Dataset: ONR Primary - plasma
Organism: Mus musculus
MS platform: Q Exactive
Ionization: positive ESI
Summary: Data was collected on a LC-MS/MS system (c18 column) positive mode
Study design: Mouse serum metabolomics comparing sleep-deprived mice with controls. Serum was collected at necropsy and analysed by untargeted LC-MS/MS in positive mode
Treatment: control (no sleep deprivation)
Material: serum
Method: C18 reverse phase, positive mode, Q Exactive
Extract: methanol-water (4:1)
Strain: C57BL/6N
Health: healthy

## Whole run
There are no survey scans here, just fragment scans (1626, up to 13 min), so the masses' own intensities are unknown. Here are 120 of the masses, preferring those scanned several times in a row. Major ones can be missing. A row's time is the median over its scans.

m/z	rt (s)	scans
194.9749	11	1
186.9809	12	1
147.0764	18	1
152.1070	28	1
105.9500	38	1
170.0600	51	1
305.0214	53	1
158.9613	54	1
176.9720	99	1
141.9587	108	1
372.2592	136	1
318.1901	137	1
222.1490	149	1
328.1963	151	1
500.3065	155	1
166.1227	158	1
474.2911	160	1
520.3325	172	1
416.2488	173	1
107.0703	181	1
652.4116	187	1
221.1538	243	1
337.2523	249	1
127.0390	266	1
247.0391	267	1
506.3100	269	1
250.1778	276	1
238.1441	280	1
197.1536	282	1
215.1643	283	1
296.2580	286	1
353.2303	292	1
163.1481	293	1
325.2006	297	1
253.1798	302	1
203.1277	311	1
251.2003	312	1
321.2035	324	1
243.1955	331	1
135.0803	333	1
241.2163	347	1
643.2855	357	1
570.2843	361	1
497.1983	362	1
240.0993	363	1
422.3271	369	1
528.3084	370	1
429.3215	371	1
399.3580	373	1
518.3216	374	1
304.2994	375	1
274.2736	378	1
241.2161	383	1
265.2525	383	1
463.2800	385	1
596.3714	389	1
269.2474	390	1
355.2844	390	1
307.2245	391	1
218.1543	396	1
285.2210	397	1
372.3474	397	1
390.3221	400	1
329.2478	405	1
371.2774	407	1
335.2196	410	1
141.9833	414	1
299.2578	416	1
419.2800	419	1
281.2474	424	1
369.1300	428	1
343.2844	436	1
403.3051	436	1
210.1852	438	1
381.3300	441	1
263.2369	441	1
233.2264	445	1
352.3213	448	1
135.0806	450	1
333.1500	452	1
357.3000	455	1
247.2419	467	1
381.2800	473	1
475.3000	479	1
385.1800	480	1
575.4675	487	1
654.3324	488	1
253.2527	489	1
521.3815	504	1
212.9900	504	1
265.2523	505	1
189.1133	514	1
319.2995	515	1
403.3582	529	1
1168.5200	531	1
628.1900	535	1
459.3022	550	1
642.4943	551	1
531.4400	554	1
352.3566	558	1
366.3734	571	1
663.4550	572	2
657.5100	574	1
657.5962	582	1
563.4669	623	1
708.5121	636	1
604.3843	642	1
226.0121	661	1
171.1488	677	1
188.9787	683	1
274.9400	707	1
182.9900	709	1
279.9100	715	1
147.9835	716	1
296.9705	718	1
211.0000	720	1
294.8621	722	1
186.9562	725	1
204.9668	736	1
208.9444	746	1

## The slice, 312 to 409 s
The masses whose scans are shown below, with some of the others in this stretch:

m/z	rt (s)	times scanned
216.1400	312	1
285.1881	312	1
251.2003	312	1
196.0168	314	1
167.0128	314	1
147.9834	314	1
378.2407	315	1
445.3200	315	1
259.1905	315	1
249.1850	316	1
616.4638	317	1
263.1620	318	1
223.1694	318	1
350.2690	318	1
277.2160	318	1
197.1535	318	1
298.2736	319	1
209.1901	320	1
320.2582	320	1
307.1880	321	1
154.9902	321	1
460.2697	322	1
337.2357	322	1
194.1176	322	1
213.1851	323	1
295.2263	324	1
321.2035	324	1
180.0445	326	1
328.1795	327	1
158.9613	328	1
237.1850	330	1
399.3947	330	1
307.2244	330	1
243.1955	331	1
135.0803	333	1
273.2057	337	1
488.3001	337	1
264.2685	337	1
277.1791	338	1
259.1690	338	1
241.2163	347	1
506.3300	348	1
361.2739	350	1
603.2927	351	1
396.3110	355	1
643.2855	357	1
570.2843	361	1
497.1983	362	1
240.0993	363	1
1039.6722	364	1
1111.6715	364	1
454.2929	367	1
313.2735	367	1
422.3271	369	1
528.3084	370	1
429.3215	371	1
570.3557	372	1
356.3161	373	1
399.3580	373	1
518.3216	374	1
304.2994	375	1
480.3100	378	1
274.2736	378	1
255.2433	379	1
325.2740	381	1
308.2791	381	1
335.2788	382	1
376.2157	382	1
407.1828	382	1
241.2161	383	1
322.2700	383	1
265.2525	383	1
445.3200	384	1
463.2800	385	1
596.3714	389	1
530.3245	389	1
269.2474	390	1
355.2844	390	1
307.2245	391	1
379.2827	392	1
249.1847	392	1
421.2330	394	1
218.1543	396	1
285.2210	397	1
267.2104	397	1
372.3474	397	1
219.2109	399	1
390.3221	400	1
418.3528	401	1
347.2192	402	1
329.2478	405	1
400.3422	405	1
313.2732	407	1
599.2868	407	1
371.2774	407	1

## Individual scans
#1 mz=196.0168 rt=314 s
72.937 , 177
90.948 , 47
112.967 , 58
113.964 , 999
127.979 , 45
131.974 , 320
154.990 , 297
Reads as inorganic or metal-containing ion.

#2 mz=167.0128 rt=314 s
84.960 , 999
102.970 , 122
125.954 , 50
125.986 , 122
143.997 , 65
Reads as inorganic or metal-containing ion.

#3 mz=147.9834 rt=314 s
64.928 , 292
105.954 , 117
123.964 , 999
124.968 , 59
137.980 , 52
Reads as inorganic or metal-containing ion.

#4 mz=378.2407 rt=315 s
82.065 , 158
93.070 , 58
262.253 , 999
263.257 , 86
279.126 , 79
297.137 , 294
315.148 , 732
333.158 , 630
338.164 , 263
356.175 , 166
Ion formula probably C18H37NO5P+. Some main peaks are unassigned, so the spectrum may be mixed.

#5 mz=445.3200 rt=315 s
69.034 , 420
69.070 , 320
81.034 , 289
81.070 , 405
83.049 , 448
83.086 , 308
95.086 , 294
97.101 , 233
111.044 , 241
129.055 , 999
Small ions: 129.055 C6H9O3+, 111.044 C6H7O2+, 97.101 C7H13+, 95.086 C7H11+, 83.086 C6H11+, 83.049 C5H7O+, 81.070 C6H9+, 81.034 C5H5O+, 69.070 C5H9+, 69.034 C4H5O+.

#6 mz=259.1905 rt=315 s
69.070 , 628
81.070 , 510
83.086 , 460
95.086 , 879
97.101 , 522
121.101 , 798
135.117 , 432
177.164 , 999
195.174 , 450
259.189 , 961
[M+H]+ of C14H26O4; a weak lead is Tetradecanedioic acid, O=C(O)CCCCCCCCCCCCC(=O)O or something close to it. Class: Fatty Acyls.
Peak formulas, by exact mass:
- m/z 69.070 C5H9+
- m/z 81.070 C6H9+
- m/z 83.086 C6H11+
- m/z 95.086 C7H11+
- m/z 97.101 C7H13+
- m/z 121.101 C9H13+
- m/z 135.117 C10H15+
- m/z 177.164 C13H21+
- m/z 195.174 C13H23O+
- m/z 259.189 C14H27O4+ (precursor)

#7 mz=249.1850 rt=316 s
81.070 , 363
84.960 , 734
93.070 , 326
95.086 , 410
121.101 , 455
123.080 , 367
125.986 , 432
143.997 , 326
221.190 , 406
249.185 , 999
The ion is C16H25O2+.
Peak formulas, by exact mass:
- m/z 81.070 C6H9+
- m/z 93.070 C7H9+
- m/z 95.086 C7H11+
- m/z 121.101 C9H13+
- m/z 123.080 C8H11O+
- m/z 221.190 C15H25O+
- m/z 249.185 C16H25O2+ (precursor)

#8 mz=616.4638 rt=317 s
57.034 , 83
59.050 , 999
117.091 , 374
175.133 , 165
Likely PPG (10), CC(O)COC(C)COC(C)COC(C)COC(C)COC(C)COC(C)COC(C)COC(C)COC(C)CO (C30H62O11, [M+NH4]+). Class: Organooxygen compounds.
Peak formulas, by exact mass:
- m/z 57.034 C3H5O+
- m/z 59.050 C3H7O+
- m/z 117.091 C6H13O2+
- m/z 175.133 C9H19O3+
Structure candidates for C30H62O11 [M+NH4]+, most likely first:
- PPG (10), CC(O)COC(C)COC(C)COC(C)COC(C)COC(C)COC(C)COC(C)COC(C)COC(C)CO: 0.80
- CC(O)COC(C)COC(C)COC(C)COC(C)COCC(C)OCC(C)OCC(C)OCC(C)OCC(C)O: 0.06
- none of these: 0.14

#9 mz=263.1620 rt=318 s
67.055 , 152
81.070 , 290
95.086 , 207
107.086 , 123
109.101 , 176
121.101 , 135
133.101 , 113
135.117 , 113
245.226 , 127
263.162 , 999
Ion formula probably C14H24NaO3+.
Peak formulas, by exact mass:
- m/z 67.055 C5H7+
- m/z 81.070 C6H9+
- m/z 95.086 C7H11+
- m/z 107.086 C8H11+
- m/z 109.101 C8H13+
- m/z 121.101 C9H13+
- m/z 133.101 C10H13+
- m/z 135.117 C10H15+
- m/z 263.162 C14H24NaO3+ (precursor)

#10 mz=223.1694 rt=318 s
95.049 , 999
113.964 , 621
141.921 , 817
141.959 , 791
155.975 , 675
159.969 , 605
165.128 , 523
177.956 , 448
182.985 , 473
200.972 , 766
Ion formula probably C14H23O2+. A better scan would help confirm this. Some main peaks are unassigned, so the spectrum may be mixed.

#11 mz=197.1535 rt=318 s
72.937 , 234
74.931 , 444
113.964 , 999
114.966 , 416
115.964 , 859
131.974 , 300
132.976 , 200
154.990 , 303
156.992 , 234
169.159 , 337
Ion formula probably C12H21O2+. Some main peaks are unassigned, so the spectrum may be mixed.

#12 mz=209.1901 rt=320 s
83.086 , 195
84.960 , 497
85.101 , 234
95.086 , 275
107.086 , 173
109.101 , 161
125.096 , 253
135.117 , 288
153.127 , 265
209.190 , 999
The ion is C14H25O+.
Peak formulas, by exact mass:
- m/z 83.086 C6H11+
- m/z 85.101 C6H13+
- m/z 95.086 C7H11+
- m/z 107.086 C8H11+
- m/z 109.101 C8H13+
- m/z 125.096 C8H13O+
- m/z 135.117 C10H15+
- m/z 153.127 C10H17O+
- m/z 209.190 C14H25O+ (precursor)

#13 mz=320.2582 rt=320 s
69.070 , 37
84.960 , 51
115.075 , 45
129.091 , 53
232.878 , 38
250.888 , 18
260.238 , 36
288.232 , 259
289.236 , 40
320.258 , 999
Ion C20H34NO2+, likely [M+H]+ of C20H33NO2; structure open.
Peak formulas, by exact mass:
- m/z 69.070 C5H9+
- m/z 115.075 C6H11O2+
- m/z 129.091 C7H13O2+
- m/z 260.238 C18H30N+
- m/z 288.232 C19H30NO+
- m/z 320.258 C20H34NO2+ (precursor)

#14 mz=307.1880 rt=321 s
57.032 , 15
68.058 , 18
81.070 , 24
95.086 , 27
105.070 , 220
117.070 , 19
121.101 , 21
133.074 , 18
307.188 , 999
Ion formula probably C16H28NaO4+. A better scan would help confirm this.
Peak formulas, by exact mass:
- m/z 81.070 C6H9+
- m/z 95.086 C7H11+
- m/z 105.070 C8H9+
- m/z 117.070 C9H9+
- m/z 121.101 C9H13+
- m/z 307.188 C16H28NaO4+ (precursor)
Structure candidates for C16H28O4 [M+Na]+, most likely first:
- 4-dodec-1-enoxy-4-oxobutanoic acid, CCCCCCCCCCC=COC(=O)CCC(=O)O: 0.10
- 1,4-dioxacyclooctadecane-5,18-dione, O=C1CCCCCCCCCCCCC(=O)OCCO1: 0.03
- none of these: 0.87

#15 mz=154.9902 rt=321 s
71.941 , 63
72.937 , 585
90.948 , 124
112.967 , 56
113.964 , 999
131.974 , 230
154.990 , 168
Reads as inorganic or metal-containing ion.

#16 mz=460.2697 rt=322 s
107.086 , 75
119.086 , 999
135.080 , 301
Small ions: 135.080 C9H11O+, 119.086 C9H11+, 107.086 C8H11+.

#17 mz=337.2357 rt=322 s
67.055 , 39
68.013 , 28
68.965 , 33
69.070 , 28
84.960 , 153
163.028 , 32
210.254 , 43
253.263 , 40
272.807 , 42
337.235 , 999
Ion formula probably C18H34NaO4+. A better scan would help confirm this.

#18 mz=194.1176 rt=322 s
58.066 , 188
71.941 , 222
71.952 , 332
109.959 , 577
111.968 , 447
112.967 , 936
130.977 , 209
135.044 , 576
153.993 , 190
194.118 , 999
The ion is C11H16NO2+. A better scan would help confirm this. Some main peaks are unassigned, so the spectrum may be mixed.

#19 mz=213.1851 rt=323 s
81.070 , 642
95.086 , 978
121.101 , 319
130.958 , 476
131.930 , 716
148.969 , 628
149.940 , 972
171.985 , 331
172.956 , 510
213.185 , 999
Ion formula probably C13H25O2+. Some main peaks are unassigned, so the spectrum may be mixed.

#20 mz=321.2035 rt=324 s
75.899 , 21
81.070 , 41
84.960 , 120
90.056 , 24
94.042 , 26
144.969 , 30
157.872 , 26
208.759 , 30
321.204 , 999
Ion formula probably C17H30NaO4+. This ion alone may not settle the call.

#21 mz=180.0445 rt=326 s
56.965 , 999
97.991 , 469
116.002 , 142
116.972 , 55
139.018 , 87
Probably not a sample metabolite as such: calcium adduct ion, CaC6H10N3O+.

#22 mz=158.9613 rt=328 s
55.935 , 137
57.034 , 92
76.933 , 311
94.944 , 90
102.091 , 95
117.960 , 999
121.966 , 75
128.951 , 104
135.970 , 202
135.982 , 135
Reads as salt cluster ion.

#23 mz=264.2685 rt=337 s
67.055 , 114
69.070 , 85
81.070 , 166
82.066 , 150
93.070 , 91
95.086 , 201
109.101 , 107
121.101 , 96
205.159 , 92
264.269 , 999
Likely the lipid FA 18:1 amide (C18H35NO, [M+H-H2O]+).
Peak formulas, by exact mass:
- m/z 67.055 C5H7+
- m/z 69.070 C5H9+
- m/z 81.070 C6H9+
- m/z 82.066 C5H8N+
- m/z 93.070 C7H9+
- m/z 95.086 C7H11+
- m/z 109.101 C8H13+
- m/z 121.101 C9H13+
- m/z 264.269 C18H34N+ (precursor)

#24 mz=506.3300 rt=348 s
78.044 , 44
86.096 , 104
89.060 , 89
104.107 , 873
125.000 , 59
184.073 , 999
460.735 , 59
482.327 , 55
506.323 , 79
Small ions: 104.107 C5H14NO+, 89.060 C4H9O2+, 86.096 C5H12N+. Often a marker: 104.107 (choline); isomers are possible. Ranked ion formulas (unconfirmed): C23H49NNaO9+, score 0.46.

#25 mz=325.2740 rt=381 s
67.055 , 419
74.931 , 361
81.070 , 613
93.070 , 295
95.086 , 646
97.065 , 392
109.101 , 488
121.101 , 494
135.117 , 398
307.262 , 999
The ion is C20H37O3+.
Peak formulas, by exact mass:
- m/z 67.055 C5H7+
- m/z 81.070 C6H9+
- m/z 93.070 C7H9+
- m/z 95.086 C7H11+
- m/z 97.065 C6H9O+
- m/z 109.101 C8H13+
- m/z 121.101 C9H13+
- m/z 135.117 C10H15+

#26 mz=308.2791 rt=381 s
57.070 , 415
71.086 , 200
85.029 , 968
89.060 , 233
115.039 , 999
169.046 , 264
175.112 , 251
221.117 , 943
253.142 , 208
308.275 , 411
The ion is C16H38NO4+. A better scan would help confirm this.

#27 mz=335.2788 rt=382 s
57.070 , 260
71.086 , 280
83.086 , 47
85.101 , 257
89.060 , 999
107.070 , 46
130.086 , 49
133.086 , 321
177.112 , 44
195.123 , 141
[M+H]+ of C18H38O5; a weak lead is 2-[2-[2-(2-decoxyethoxy)ethoxy]ethoxy]ethanol, CCCCCCCCCCOCCOCCOCCOCCO or something close to it. Class: Organooxygen compounds.
Peak formulas, by exact mass:
- m/z 57.070 C4H9+
- m/z 71.086 C5H11+
- m/z 83.086 C6H11+
- m/z 85.101 C6H13+
- m/z 107.070 C4H11O3+
- m/z 195.123 C8H19O5+

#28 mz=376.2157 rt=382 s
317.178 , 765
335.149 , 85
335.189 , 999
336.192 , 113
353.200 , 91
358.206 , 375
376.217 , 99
Losses from the precursor: H2O to 358.206. Ranked ion formulas (unconfirmed): C18H34NO5S+, score 0.38.

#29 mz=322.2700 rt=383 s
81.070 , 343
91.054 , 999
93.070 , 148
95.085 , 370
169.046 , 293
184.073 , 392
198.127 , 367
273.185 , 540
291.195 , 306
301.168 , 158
Small ions: 95.085 C7H11+, 93.070 C7H9+, 91.054 C7H7+, 81.070 C6H9+. Often a marker: 91.054 (benzyl or tropylium); isomers are possible.

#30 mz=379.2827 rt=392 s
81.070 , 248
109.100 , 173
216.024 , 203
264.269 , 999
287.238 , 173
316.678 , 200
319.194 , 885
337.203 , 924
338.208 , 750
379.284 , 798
Ion formula probably C21H40NaO4+. This ion alone may not settle the call.

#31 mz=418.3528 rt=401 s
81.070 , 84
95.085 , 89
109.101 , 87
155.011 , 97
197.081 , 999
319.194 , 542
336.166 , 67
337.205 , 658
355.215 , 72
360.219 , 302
Ion formula probably C23H48NO5+. This ion alone may not settle the call. Some main peaks are unassigned, so the spectrum may be mixed.

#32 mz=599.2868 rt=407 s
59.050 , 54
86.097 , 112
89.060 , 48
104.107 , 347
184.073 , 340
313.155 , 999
Small ions: 104.107 C5H14NO+, 86.097 C5H12N+, 59.050 C3H7O+. Often a marker: 104.107 (choline); isomers are possible.

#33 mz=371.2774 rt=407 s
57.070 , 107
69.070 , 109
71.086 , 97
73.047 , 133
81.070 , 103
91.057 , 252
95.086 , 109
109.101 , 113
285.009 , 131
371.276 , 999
Ion formula probably C19H40NaO5+. This ion alone may not settle the call.
Peak formulas, by exact mass:
- m/z 57.070 C4H9+
- m/z 69.070 C5H9+
- m/z 71.086 C5H11+
- m/z 81.070 C6H9+
- m/z 95.086 C7H11+
- m/z 109.101 C8H13+
- m/z 371.276 C19H40NaO5+ (precursor)

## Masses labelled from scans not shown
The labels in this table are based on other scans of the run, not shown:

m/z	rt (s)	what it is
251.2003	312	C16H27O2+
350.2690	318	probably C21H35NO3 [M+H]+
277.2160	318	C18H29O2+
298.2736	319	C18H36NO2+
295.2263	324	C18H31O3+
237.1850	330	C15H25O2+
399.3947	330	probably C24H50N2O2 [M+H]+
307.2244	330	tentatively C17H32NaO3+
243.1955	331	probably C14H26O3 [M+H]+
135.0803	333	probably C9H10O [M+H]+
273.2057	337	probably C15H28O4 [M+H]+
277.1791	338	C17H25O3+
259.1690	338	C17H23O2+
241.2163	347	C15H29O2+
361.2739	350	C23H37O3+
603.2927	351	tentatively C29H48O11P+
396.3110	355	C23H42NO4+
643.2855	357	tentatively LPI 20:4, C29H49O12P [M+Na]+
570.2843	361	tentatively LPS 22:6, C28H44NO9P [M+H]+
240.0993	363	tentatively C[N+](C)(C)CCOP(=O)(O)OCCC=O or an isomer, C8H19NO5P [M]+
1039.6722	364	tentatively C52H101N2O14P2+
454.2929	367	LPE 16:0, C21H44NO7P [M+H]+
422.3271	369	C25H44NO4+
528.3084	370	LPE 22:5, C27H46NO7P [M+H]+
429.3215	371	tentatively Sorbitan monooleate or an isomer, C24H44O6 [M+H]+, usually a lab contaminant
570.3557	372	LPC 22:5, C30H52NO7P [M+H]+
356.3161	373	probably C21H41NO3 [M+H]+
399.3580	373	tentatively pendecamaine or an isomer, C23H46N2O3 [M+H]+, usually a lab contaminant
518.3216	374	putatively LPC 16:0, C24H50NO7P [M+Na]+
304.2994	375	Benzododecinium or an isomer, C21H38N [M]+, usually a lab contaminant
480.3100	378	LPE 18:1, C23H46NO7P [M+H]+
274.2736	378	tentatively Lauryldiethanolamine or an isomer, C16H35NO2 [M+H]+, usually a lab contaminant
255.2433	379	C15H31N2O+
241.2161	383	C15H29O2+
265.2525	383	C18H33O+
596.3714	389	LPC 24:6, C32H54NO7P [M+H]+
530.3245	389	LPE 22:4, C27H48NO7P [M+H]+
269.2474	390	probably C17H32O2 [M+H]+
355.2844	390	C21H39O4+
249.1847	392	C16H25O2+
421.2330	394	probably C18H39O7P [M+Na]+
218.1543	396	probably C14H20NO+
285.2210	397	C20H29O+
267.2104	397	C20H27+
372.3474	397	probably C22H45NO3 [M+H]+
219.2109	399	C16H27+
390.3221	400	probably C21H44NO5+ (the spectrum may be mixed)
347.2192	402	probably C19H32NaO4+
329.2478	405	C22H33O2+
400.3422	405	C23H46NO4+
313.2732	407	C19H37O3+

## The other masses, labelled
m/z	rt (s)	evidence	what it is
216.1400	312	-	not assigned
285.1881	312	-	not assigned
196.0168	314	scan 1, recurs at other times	probably an inorganic or metal-containing ion (perhaps background, or a peak's tail)
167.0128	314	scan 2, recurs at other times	probably an inorganic or metal-containing ion (perhaps background, or a peak's tail)
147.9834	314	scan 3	probably an inorganic or metal-containing ion
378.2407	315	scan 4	tentatively C18H37NO5P+ (the spectrum may be mixed)
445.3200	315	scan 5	not assigned
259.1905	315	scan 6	tentatively Tetradecanedioic acid or an isomer, C14H26O4 [M+H]+
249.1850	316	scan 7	C16H25O2+
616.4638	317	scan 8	likely PPG (10), C30H62O11 [M+NH4]+, usually a lab contaminant
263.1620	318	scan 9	tentatively C14H24NaO3+
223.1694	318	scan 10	tentatively C14H23O2+ (the spectrum may be mixed)
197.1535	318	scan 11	tentatively C12H21O2+ (the spectrum may be mixed)
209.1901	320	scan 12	C14H25O+
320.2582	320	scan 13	probably C20H33NO2 [M+H]+
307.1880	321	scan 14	tentatively C16H28NaO4+
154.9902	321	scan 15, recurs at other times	probably an inorganic or metal-containing ion (perhaps background, or a peak's tail)
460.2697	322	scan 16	not assigned
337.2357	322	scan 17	tentatively C18H34NaO4+
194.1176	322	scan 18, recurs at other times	probably C11H16NO2+ (the spectrum may be mixed) (perhaps background, or a peak's tail)
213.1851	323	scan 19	tentatively C13H25O2+ (the spectrum may be mixed)
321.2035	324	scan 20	tentatively C17H30NaO4+
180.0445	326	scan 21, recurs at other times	probably a calcium adduct ion (perhaps background, or a peak's tail)
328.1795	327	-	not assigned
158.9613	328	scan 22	probably a salt cluster ion
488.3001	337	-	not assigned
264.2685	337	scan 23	likely FA 18:1 amide, C18H35NO [M+H-H2O]+, usually a lab contaminant
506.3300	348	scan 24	not assigned
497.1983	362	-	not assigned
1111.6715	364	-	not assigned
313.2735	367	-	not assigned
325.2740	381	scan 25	C20H37O3+
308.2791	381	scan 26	probably C16H38NO4+
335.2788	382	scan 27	tentatively 2-[2-[2-(2-decoxyethoxy)ethoxy]ethoxy]ethanol or an isomer, C18H38O5 [M+H]+, usually a lab contaminant
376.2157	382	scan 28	not assigned
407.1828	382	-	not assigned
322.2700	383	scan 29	not assigned
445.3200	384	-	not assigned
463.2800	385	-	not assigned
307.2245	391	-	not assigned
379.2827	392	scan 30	tentatively C21H40NaO4+
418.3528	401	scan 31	tentatively C23H48NO5+ (the spectrum may be mixed)
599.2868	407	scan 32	not assigned
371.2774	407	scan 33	tentatively C19H40NaO5+